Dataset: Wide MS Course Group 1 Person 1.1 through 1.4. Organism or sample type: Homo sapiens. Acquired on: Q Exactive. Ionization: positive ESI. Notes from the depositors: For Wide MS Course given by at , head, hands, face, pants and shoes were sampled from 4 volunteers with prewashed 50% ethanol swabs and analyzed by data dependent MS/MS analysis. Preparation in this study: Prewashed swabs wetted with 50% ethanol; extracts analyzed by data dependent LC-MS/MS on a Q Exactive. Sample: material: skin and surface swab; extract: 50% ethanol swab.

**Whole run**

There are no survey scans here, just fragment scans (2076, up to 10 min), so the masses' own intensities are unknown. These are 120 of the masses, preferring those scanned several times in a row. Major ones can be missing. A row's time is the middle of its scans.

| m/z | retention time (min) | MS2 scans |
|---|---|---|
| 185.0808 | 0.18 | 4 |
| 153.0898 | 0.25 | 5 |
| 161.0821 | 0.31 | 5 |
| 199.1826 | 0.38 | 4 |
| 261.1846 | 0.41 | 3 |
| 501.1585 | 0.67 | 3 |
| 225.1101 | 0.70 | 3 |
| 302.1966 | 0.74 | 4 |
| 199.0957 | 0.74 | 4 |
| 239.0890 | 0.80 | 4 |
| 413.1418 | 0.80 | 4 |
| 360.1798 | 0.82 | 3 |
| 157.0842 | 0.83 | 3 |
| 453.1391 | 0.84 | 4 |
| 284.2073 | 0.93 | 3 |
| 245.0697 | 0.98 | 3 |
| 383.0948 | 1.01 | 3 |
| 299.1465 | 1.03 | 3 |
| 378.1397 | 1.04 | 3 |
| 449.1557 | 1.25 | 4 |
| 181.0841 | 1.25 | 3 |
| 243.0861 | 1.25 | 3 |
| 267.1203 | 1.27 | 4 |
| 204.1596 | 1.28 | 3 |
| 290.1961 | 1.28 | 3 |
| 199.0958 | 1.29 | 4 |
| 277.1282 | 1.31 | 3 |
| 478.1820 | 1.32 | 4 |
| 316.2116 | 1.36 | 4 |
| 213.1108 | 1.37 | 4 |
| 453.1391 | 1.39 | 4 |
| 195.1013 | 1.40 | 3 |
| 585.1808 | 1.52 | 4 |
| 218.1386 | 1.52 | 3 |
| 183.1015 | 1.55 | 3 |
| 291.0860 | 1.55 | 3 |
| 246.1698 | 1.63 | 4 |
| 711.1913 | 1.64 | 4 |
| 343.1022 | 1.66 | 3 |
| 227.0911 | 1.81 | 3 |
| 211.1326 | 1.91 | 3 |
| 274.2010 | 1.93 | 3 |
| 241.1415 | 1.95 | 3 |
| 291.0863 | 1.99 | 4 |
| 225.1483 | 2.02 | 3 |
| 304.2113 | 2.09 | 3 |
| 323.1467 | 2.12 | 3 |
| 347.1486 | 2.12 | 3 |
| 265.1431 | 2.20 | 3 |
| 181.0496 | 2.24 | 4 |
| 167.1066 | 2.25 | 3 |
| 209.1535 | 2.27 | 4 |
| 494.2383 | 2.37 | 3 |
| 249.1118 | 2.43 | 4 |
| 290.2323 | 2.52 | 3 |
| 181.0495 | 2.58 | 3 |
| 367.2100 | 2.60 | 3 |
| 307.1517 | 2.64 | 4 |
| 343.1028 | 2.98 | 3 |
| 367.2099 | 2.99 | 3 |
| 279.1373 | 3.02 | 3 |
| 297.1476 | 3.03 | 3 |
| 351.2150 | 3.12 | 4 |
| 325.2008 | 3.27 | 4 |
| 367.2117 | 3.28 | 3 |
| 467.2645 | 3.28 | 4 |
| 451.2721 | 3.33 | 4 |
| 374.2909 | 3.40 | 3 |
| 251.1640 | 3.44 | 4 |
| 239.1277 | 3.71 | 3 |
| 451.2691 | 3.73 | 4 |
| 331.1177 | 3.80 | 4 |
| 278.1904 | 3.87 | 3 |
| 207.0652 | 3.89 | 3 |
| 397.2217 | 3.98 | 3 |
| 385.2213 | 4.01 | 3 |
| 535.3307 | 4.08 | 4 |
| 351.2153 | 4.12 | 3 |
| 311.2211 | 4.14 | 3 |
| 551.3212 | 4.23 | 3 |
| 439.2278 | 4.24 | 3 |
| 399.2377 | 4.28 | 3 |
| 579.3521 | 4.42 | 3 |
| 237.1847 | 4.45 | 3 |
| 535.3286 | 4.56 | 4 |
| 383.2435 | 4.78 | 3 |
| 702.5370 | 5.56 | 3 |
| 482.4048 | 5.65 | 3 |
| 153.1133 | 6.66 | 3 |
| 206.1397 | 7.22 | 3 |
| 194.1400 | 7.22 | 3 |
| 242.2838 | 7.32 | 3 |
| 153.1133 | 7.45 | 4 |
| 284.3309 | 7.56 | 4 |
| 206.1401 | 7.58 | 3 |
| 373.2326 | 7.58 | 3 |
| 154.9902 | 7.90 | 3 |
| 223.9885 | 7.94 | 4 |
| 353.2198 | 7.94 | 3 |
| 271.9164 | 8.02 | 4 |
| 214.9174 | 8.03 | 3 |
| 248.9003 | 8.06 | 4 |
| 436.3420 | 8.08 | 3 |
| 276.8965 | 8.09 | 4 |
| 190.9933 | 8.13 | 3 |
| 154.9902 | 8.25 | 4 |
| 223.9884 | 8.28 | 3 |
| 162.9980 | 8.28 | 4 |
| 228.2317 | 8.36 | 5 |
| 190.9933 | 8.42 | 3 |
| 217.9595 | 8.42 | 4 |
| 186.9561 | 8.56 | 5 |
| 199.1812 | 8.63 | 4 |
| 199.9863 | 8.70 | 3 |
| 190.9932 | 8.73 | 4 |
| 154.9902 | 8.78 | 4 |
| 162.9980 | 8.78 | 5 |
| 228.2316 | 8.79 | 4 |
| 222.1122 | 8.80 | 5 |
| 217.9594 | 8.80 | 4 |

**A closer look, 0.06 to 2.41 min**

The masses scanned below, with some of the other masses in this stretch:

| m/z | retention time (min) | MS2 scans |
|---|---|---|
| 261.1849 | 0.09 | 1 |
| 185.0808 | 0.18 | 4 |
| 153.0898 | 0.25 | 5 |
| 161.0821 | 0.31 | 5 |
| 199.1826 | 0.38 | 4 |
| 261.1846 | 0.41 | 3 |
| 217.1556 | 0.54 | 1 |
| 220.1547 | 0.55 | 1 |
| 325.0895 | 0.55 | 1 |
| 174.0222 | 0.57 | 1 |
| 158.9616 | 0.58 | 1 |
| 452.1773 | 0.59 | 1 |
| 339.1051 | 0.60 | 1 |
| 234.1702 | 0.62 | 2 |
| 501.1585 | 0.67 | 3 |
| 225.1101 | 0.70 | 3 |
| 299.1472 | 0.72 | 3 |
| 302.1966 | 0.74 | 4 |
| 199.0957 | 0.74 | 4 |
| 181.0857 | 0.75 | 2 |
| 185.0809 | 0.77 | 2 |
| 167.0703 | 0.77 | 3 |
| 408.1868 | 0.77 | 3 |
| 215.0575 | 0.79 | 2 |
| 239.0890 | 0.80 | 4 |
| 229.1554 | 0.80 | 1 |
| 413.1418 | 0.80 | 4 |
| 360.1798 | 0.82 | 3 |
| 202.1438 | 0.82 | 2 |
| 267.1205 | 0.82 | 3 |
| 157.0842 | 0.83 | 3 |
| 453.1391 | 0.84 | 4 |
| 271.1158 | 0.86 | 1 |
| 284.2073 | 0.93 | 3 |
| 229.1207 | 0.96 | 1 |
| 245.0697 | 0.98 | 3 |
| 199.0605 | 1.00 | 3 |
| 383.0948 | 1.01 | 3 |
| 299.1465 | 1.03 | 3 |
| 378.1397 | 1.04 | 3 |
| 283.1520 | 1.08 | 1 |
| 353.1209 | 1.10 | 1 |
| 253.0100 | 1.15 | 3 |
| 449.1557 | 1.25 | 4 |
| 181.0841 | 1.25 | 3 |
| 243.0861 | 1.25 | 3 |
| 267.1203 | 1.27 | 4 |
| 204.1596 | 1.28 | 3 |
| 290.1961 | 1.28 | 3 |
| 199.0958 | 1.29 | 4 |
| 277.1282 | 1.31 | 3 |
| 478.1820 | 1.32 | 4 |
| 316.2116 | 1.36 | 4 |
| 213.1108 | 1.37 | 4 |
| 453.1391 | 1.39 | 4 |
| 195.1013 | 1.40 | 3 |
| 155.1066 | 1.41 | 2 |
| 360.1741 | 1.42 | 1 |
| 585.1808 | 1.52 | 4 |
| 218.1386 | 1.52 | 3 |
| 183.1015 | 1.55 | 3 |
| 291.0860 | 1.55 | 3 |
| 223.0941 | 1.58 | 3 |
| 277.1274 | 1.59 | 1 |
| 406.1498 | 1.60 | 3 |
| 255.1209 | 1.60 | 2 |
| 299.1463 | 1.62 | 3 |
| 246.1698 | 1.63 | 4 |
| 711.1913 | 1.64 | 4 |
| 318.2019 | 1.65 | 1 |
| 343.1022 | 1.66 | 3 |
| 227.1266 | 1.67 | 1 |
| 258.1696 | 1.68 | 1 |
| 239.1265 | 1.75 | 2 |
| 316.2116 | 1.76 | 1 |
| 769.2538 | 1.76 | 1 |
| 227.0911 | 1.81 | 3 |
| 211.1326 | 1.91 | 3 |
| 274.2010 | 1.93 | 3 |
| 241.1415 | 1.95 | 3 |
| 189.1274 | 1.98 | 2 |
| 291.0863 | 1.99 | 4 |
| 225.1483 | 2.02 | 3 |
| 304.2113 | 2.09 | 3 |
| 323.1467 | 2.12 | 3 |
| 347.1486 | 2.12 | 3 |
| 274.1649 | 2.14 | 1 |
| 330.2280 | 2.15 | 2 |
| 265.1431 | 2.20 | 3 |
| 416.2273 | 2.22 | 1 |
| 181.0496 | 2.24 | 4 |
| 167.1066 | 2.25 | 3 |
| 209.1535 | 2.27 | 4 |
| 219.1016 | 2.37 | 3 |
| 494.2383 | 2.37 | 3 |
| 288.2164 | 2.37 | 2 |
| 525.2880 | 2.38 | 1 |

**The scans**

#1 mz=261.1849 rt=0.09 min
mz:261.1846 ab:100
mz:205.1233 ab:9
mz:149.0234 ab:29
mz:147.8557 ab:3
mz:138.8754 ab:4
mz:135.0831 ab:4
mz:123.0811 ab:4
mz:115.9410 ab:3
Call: Mass differences fit C4H8 to 205.1233.

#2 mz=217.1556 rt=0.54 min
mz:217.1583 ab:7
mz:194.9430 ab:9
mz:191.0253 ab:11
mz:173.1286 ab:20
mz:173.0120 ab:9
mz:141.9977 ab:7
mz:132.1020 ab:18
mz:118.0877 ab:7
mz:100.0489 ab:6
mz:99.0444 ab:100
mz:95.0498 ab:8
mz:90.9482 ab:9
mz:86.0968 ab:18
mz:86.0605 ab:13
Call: Best ion formula, uncertain: C10H21N2O3+. A better scan would help confirm this.

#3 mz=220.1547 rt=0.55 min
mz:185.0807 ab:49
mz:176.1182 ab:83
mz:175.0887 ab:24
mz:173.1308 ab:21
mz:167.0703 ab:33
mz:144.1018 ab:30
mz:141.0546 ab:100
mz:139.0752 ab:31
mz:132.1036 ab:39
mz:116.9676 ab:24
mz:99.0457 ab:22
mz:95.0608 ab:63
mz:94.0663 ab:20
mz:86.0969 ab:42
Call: Best ion formula, uncertain: C10H22NO4+. A better scan would help confirm this. Much of the strong signal is not assigned to this ion.

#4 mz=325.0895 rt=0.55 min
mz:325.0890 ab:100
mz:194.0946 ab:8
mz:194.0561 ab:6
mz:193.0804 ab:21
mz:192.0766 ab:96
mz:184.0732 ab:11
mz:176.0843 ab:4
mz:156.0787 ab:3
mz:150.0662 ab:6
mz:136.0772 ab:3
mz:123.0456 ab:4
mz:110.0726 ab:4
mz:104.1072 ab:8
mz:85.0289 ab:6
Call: Best ion formula, uncertain: C13H18NaO8+.

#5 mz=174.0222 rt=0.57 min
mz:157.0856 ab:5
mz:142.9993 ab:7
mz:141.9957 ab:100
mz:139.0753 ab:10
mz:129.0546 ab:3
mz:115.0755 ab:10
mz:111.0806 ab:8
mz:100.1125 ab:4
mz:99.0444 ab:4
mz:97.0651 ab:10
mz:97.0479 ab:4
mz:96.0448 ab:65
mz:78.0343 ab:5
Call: Mass differences fit CH4O to 141.9957. Low-mass fragments fit 96.0448 C5H6NO+. Formula candidates: C6H8NO3S+, score 0.35.

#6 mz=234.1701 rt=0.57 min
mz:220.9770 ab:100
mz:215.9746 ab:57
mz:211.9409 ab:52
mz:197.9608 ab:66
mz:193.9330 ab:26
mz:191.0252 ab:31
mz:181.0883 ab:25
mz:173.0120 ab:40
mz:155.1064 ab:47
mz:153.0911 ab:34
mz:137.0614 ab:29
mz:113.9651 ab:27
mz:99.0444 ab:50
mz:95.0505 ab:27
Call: Best ion formula, uncertain: C11H24NO4+. A better scan would help confirm this. Much of the strong signal is not assigned to this ion.

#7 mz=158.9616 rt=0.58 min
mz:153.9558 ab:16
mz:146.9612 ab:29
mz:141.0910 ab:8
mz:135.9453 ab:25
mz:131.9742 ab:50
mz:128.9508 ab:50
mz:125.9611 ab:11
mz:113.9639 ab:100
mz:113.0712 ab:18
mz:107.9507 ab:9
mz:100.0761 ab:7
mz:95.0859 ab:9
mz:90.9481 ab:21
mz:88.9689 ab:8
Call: Likely salt cluster ion.

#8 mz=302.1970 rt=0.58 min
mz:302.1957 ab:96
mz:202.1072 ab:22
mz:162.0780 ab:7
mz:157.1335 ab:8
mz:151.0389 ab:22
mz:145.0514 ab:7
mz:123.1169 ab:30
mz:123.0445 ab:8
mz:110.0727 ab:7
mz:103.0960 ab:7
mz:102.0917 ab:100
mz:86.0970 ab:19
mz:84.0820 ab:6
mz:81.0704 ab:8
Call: Assigned ions: 202.1072 C9H16NO4+, 151.0389 C8H7O3+, 123.1169 C9H15+, 102.0917 C5H12NO+. Best ion formula, uncertain: C15H28NO5+.
Ranked candidates for C15H27NO5 [M+H]+:
- CC1(C)CC(O)CC(C)(C)N1CCOC(=O)CCC(=O)O (0.41)
- CC1(C)CC(OC(=O)CCC(=O)O)CC(C)(C)N1CCO (0.08)
- something else (0.51)

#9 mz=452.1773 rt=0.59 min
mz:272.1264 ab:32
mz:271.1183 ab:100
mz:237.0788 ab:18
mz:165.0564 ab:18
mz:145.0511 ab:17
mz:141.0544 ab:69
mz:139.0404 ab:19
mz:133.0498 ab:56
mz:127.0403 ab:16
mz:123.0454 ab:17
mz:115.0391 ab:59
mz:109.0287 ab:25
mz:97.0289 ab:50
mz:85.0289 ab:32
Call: Fragments: 271.1183 C13H19O6+, 141.0544 C7H9O3+, 115.0391 C5H7O3+. [M+NH4]+ of C18H26O12; a weak lead is COc1cc(OC2OC(COC3OCC(O)(CO)C3O)C(O)C(O)C2O)ccc1O or something close to it.

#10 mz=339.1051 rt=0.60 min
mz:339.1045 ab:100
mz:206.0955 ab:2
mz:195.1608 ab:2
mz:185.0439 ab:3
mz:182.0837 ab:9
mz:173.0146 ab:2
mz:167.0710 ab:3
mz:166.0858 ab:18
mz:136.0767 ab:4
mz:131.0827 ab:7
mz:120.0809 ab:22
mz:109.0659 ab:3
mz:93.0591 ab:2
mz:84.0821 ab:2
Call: Low-mass fragments fit 167.0710 C9H11O3+, 120.0809 C8H10N+. Commonly read as 120.0809 (phenylalanine immonium), though other structures fit.

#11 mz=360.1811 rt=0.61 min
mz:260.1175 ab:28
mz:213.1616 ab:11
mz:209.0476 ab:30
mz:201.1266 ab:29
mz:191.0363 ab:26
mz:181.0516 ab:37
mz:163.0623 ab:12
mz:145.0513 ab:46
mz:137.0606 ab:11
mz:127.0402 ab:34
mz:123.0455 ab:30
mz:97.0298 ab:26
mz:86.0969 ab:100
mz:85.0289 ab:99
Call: Low-mass fragments fit 86.0969 C5H12N+, 85.0289 C4H5O2+. Commonly read as 86.0969 (leucine or isoleucine immonium), though other structures fit.

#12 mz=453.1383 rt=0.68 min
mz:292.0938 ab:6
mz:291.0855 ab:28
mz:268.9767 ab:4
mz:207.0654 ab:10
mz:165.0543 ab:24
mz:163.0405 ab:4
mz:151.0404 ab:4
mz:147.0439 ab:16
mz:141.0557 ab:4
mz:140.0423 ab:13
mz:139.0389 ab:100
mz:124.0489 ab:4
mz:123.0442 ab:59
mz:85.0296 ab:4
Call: Mass differences fit C6H10O5 to 291.0855. Fragment formulas: 139.0389 C7H7O3+, 123.0442 C7H7O2+. [M+H]+ of C21H24O11; a weak lead is Catechin 7-O-glucopyranoside, OCC1OC(Oc2cc(O)c3c(c2)OC(c2ccc(O)c(O)c2)C(O)C3)C(O)C(O)C1O or something close to it.

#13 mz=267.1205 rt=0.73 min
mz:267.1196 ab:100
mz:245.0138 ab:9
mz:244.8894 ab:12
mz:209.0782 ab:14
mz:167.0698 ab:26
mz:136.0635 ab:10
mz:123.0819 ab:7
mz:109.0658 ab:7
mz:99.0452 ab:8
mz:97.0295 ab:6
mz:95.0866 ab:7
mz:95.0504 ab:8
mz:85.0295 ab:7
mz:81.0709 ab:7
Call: No annotation.

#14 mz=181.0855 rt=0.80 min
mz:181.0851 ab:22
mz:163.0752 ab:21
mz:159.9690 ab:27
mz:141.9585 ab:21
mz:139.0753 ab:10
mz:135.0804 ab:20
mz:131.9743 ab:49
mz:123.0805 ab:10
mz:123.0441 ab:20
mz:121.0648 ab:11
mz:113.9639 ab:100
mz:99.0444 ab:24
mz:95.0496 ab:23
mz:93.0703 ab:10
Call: Mass differences fit H2O to 163.0752, C2H2O to 139.0753, C2H4O2 to 121.0648. Fragments: 163.0752 C10H11O2+, 139.0753 C8H11O2+, 123.0441 C7H7O2+, 121.0648 C8H9O+, 99.0444 C5H7O2+, 95.0496 C6H7O+. Best ion formula, uncertain: C10H13O3+. Much of the strong signal is not assigned to this ion.

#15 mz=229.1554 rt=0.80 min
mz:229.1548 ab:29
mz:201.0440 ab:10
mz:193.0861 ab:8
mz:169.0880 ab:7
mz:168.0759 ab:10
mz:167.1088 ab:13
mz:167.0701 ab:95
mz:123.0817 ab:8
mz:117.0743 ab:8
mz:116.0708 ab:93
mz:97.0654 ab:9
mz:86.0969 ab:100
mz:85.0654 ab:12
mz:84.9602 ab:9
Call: Ion C11H21N2O3+, likely [M+H]+ of C11H20N2O3; structure open. A better scan would help confirm this.
Ranked candidates for C11H20N2O3 [M+H]+:
- Leucylproline, CC(C)CC(N)C(=O)N1CCCC1C(=O)O (0.08)
- H-Ile-Pro-OH, CCC(C)C(N)C(=O)N1CCCC1C(=O)O (0.03)
- something else (0.89)

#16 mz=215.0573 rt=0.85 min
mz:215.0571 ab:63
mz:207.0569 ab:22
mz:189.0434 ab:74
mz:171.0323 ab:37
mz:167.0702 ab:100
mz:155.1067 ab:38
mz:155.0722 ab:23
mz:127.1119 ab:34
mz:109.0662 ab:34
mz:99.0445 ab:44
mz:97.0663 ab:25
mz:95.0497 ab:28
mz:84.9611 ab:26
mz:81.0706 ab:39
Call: Low-mass fragments fit 99.0445 C5H7O2+, 95.0497 C6H7O+, 81.0706 C6H9+.

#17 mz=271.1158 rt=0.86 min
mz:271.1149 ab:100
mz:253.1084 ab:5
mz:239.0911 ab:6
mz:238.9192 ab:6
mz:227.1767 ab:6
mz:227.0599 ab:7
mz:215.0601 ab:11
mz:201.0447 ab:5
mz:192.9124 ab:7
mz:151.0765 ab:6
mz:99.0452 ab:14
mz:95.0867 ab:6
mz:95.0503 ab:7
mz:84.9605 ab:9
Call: No annotation.

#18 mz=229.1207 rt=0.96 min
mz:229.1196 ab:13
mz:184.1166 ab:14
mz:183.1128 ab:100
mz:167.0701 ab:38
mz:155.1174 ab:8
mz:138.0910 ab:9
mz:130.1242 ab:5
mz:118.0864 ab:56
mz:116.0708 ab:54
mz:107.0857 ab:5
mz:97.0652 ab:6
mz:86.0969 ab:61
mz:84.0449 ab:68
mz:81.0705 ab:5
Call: Low-mass fragments fit 107.0857 C8H11+, 97.0652 C6H9O+, 86.0969 C5H12N+, 84.0449 C4H6NO+. Commonly read as 86.0969 (leucine or isoleucine immonium), 84.0449 (glutamate or glutamine fragment), though other structures fit.

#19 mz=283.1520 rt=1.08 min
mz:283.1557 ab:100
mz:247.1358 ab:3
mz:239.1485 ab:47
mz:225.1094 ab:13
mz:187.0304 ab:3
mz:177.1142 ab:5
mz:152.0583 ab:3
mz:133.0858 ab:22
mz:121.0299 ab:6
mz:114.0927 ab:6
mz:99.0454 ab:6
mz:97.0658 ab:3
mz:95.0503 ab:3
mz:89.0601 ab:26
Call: Low-mass fragments fit 133.0858 C6H13O3+, 89.0601 C4H9O2+. Commonly read as 133.0858 (polyethylene glycol unit), 89.0601 (polyethylene glycol unit), though other structures fit.

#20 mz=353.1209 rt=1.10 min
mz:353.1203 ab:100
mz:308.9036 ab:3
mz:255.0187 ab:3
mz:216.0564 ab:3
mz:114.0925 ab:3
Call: Best ion formula, uncertain: C15H22NaO8+. Another ion of the same compound would help confirm this.

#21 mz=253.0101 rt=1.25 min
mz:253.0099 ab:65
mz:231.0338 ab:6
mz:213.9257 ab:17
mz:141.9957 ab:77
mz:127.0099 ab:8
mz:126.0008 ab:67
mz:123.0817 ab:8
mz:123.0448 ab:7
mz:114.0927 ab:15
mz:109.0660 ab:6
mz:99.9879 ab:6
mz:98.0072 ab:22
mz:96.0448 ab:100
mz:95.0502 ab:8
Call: Formula candidates: C10H9N2O2S2+, score 0.10. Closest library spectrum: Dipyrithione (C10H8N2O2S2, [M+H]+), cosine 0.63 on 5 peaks; too weak to name it.

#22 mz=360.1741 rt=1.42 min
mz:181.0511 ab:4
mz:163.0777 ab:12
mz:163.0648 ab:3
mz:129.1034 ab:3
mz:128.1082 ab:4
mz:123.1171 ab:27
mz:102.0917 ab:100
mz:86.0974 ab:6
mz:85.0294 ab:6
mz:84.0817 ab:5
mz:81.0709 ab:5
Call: Low-mass fragments fit 123.1171 C9H15+, 102.0917 C5H12NO+. Formula candidates: C19H26N3O2S+, score 0.14.

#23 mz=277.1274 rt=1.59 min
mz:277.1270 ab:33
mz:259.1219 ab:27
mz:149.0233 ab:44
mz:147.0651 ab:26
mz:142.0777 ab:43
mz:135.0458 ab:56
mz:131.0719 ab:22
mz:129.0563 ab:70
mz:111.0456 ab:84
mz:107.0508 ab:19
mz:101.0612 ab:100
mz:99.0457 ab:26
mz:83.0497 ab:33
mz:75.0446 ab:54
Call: Best ion formula, uncertain: C12H21O7+. Another ion of the same compound would help confirm this. Much of the strong signal is not assigned to this ion.

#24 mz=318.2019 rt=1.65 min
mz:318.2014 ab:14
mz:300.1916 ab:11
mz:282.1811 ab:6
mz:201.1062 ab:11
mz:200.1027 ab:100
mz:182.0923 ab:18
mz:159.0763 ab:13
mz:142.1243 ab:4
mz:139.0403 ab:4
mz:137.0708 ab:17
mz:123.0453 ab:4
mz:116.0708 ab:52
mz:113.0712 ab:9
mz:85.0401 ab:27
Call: Mass differences fit H2O to 300.1916. Assigned product ions: 200.1027 C8H14N3O3+, 116.0708 C5H10NO2+, 85.0401 C3H5N2O+. Best ion formula, uncertain: C14H28N3O5+.

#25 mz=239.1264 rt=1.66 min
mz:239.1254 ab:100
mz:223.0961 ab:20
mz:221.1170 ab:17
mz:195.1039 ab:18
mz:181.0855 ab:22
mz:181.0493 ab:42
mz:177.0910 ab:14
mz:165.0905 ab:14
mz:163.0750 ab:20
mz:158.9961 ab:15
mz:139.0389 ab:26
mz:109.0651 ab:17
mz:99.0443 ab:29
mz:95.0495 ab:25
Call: Mass differences fit H2O to 221.1170. Low-mass fragments fit 139.0389 C7H7O3+, 109.0651 C7H9O+, 99.0443 C5H7O2+, 95.0495 C6H7O+.

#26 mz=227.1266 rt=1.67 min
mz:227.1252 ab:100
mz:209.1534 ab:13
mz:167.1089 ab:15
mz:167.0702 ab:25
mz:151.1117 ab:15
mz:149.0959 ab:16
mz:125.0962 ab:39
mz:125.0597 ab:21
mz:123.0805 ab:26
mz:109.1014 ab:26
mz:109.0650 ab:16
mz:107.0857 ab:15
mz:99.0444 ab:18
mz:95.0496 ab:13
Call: Low-mass fragments fit 149.0959 C10H13O+, 125.0597 C7H9O2+, 109.1014 C8H13+, 109.0650 C7H9O+, 99.0444 C5H7O2+. Formula candidates: C12H19O4+, score 0.20.

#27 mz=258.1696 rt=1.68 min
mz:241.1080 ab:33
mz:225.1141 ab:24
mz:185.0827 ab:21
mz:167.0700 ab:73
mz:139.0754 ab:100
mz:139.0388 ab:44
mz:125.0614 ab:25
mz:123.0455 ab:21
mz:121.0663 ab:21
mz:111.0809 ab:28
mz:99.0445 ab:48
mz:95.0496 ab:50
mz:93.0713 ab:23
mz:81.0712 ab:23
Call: Best ion formula, uncertain: C13H24NO4+. A better scan would help confirm this.

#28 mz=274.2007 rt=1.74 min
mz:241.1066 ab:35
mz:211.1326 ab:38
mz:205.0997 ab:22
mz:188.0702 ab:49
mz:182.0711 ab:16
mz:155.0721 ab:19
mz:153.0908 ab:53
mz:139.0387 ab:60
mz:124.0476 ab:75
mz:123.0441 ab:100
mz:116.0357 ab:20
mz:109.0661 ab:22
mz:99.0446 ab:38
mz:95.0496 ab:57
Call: Best ion formula, uncertain: C14H28NO4+. A better scan would help confirm this.

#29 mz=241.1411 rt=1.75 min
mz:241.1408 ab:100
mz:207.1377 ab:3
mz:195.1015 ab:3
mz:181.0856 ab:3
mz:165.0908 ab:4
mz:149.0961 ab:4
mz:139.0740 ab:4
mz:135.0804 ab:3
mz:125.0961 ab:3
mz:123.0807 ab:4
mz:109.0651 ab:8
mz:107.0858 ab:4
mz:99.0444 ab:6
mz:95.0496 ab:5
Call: Best ion formula, uncertain: C11H22NaO4+. A better scan would help confirm this.

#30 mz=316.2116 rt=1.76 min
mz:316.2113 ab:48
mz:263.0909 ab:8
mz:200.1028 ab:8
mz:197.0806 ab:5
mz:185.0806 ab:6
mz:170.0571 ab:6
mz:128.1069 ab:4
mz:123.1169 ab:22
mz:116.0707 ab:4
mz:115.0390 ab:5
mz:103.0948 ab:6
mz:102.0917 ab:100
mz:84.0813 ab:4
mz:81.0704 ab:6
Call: Peaks explained: 123.1169 C9H15+, 102.0917 C5H12NO+, 81.0704 C6H9+. Ion C16H30NO5+, likely [M+H]+ of C16H29NO5; structure open.
Ranked candidates for C16H29NO5 [M+H]+:
- COC(=O)CCC(=O)OCCN1C(C)(C)CC(O)CC1(C)C (0.13)
- something else (0.87)

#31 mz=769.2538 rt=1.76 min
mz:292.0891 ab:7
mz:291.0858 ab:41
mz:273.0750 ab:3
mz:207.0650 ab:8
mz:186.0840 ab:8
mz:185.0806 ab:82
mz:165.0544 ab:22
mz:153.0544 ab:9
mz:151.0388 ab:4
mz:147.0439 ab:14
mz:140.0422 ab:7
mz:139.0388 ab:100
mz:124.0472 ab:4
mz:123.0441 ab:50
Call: Fragment formulas: 291.0858 C15H15O6+, 185.0806 C9H13O4+, 165.0544 C9H9O3+, 147.0439 C9H7O2+, 139.0388 C7H7O3+, 123.0441 C7H7O2+. Best ion formula, uncertain: C35H45O19+.

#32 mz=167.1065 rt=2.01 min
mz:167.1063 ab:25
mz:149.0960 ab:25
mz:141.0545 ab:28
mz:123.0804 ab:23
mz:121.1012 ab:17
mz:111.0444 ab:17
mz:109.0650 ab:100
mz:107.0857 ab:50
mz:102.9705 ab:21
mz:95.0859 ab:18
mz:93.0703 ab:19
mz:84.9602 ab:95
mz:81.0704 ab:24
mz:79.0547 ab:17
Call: Mass differences fit H2O to 149.0960, C4H8 to 111.0444, C2H4O2 to 107.0857. Fragment formulas: 149.0960 C10H13O+, 109.0650 C7H9O+, 107.0857 C8H11+. Ion C10H15O2+, likely [M+H]+ of C10H14O2; structure open.

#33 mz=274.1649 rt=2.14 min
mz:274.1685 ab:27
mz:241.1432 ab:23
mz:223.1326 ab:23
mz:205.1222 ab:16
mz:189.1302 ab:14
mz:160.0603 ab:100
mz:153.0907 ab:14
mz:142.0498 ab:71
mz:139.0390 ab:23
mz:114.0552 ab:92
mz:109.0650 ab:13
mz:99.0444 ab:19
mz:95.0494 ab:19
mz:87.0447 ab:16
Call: Assigned product ions: 160.0603 C6H10NO4+, 142.0498 C6H8NO3+, 114.0552 C5H8NO2+. Ion C13H24NO5+, likely [M+H]+ of C13H23NO5; structure open. Likely class: Carboxylic acids and derivatives.

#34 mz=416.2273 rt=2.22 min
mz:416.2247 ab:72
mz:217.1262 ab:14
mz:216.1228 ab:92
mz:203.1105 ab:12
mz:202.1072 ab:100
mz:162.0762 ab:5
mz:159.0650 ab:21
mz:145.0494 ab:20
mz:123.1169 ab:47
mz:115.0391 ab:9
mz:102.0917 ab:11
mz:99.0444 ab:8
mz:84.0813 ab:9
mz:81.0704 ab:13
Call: Formula candidates: C20H34NO8+, score 0.79. Under C20H34NO8+: assigned ions: 216.1228 C10H18NO4+, 202.1072 C9H16NO4+, 159.0650 C7H11O4+, 145.0494 C6H9O4+, 123.1169 C9H15+, 81.0704 C6H9+.

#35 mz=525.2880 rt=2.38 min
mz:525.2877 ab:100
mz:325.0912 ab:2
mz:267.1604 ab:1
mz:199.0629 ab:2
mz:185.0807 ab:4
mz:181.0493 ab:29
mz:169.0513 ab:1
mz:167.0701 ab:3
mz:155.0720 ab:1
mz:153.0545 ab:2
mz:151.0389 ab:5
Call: [M+Na]+ of C22H46O12, probably undecaethylene glycol, OCCOCCOCCOCCOCCOCCOCCOCCOCCOCCOCCO. Another ion of the same compound would help confirm this.

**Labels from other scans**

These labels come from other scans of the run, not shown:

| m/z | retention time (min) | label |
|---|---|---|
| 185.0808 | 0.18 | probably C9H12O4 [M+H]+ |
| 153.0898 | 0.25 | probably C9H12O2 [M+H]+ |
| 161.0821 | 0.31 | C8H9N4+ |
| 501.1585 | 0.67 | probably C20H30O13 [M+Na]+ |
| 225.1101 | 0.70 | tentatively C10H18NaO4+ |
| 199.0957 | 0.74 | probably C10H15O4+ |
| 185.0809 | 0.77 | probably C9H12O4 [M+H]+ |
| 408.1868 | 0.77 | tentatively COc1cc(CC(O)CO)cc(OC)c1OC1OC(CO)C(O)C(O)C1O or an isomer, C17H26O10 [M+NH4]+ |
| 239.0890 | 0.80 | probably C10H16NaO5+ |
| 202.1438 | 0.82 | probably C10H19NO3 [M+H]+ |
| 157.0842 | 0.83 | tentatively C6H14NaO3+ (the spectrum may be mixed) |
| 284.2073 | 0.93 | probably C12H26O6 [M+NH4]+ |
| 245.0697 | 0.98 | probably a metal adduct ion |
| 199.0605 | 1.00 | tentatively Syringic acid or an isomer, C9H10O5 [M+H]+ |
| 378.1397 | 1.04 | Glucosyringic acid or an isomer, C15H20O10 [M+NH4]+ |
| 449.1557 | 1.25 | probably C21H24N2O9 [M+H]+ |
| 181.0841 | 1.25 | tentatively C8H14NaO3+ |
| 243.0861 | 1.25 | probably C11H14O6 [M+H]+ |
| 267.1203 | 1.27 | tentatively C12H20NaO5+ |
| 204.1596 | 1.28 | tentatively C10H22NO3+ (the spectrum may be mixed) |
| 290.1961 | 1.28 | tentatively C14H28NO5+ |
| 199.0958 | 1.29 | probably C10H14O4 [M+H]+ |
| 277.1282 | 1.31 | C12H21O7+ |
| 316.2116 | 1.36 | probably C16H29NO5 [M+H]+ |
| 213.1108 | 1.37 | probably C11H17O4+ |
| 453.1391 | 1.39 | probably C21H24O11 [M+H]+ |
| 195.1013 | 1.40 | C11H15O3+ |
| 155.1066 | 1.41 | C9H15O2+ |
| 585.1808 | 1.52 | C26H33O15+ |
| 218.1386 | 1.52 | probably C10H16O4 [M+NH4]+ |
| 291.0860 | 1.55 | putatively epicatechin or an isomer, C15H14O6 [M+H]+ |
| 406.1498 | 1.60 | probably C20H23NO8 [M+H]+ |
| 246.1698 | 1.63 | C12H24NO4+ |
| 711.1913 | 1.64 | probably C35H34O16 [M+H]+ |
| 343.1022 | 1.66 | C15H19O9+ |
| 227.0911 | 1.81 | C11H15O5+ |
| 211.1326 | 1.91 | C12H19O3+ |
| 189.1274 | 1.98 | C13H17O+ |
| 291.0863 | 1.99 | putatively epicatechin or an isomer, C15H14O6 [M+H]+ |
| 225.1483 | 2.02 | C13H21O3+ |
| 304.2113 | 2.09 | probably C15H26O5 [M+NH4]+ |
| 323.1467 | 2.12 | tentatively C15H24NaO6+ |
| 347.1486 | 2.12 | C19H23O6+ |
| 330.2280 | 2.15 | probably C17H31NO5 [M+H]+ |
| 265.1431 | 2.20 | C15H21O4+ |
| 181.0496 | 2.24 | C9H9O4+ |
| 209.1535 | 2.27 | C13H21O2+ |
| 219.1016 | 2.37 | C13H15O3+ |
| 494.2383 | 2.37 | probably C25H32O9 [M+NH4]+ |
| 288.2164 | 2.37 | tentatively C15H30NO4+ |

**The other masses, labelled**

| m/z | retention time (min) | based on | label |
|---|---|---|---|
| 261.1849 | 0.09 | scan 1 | unknown |
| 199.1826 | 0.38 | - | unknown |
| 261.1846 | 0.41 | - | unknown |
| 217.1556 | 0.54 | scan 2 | tentatively C10H21N2O3+ |
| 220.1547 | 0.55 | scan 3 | tentatively C10H22NO4+ (the spectrum may be mixed) |
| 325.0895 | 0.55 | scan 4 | tentatively C13H18NaO8+ |
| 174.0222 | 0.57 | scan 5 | unknown |
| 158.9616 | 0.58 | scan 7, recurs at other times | probably a salt cluster ion (perhaps background, or a peak's tail) |
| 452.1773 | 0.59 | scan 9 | tentatively COc1cc(OC2OC(COC3OCC(O)(CO)C3O)C(O)C(O)C2O)ccc1O or an isomer, C18H26O12 [M+NH4]+ |
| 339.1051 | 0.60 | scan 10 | unknown |
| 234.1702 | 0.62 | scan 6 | tentatively C11H24NO4+ (the spectrum may be mixed) |
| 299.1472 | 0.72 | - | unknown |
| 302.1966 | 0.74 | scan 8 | tentatively C15H28NO5+ |
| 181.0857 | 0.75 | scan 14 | tentatively C10H13O3+ (the spectrum may be mixed) |
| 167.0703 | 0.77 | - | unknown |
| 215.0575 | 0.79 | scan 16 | unknown |
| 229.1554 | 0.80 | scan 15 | probably C11H20N2O3 [M+H]+ |
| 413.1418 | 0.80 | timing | probably [M+Na]+ of the molecule that gives 408.1868 (tentatively COc1cc(CC(O)CO)cc(OC)c1OC1OC(CO)C(O)C(O)C1O or an isomer) |
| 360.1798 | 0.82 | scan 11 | unknown |
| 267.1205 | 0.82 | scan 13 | unknown |
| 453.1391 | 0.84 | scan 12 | tentatively Catechin 7-O-glucopyranoside or an isomer, C21H24O11 [M+H]+ |
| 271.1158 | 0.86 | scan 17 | unknown |
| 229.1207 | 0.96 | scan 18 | unknown |
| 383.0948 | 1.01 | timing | probably [M+Na]+ of the molecule that gives 378.1397 (Glucosyringic acid or an isomer) |
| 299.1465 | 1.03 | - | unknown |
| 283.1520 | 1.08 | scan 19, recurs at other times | unknown (perhaps background, or a peak's tail) |
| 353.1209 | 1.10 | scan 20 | tentatively C15H22NaO8+ |
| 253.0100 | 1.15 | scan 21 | unknown |
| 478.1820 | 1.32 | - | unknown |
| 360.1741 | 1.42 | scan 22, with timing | probably [M+2Na-H]+ of the molecule that gives 316.2116 (C16H29NO5) |
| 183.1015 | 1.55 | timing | probably [M+H-H2O]+ of the molecule that gives 218.1386 (C10H16O4) |
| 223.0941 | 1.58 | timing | probably [M+Na]+ of the molecule that gives 218.1386 (C10H16O4) |
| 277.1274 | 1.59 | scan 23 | tentatively C12H21O7+ (the spectrum may be mixed) |
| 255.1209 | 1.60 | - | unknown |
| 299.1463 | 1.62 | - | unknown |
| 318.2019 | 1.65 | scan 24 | tentatively C14H28N3O5+ |
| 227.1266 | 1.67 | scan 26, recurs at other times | unknown (perhaps background, or a peak's tail) |
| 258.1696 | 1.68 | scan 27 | tentatively C13H24NO4+ |
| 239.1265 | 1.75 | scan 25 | unknown |
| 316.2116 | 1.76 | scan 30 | probably C16H29NO5 [M+H]+ |
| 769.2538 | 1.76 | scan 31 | tentatively C35H45O19+ |
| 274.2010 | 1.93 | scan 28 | tentatively C14H28NO4+ |
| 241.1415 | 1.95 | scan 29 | tentatively C11H22NaO4+ |
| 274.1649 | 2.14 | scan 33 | probably C13H23NO5 [M+H]+ |
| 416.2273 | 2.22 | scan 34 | unknown |
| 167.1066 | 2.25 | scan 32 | probably C10H14O2 [M+H]+ |
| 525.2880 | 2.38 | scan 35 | likely undecaethylene glycol, C22H46O12 [M+Na]+, usually a lab contaminant |

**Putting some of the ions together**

- At 0.77 min, 2 masses probably come from one molecule, tentatively COc1cc(CC(O)CO)cc(OC)c1OC1OC(CO)C(O)C(O)C1O or an isomer (C17H26O10): 408.1868 [M+NH4]+ and 413.1418 [M+Na]+.
- At 1.04 min, 2 masses probably come from one molecule, Glucosyringic acid or an isomer (C15H20O10): 378.1397 [M+NH4]+ and 383.0948 [M+Na]+.
- At 1.36 min, 2 masses probably come from one molecule, C16H29NO5: 316.2116 [M+H]+ and 360.1741 [M+2Na-H]+.
- At 1.52 min, 3 masses probably come from one molecule, C10H16O4: 218.1386 [M+NH4]+, 223.0941 [M+Na]+ and 183.1015 [M+H-H2O]+.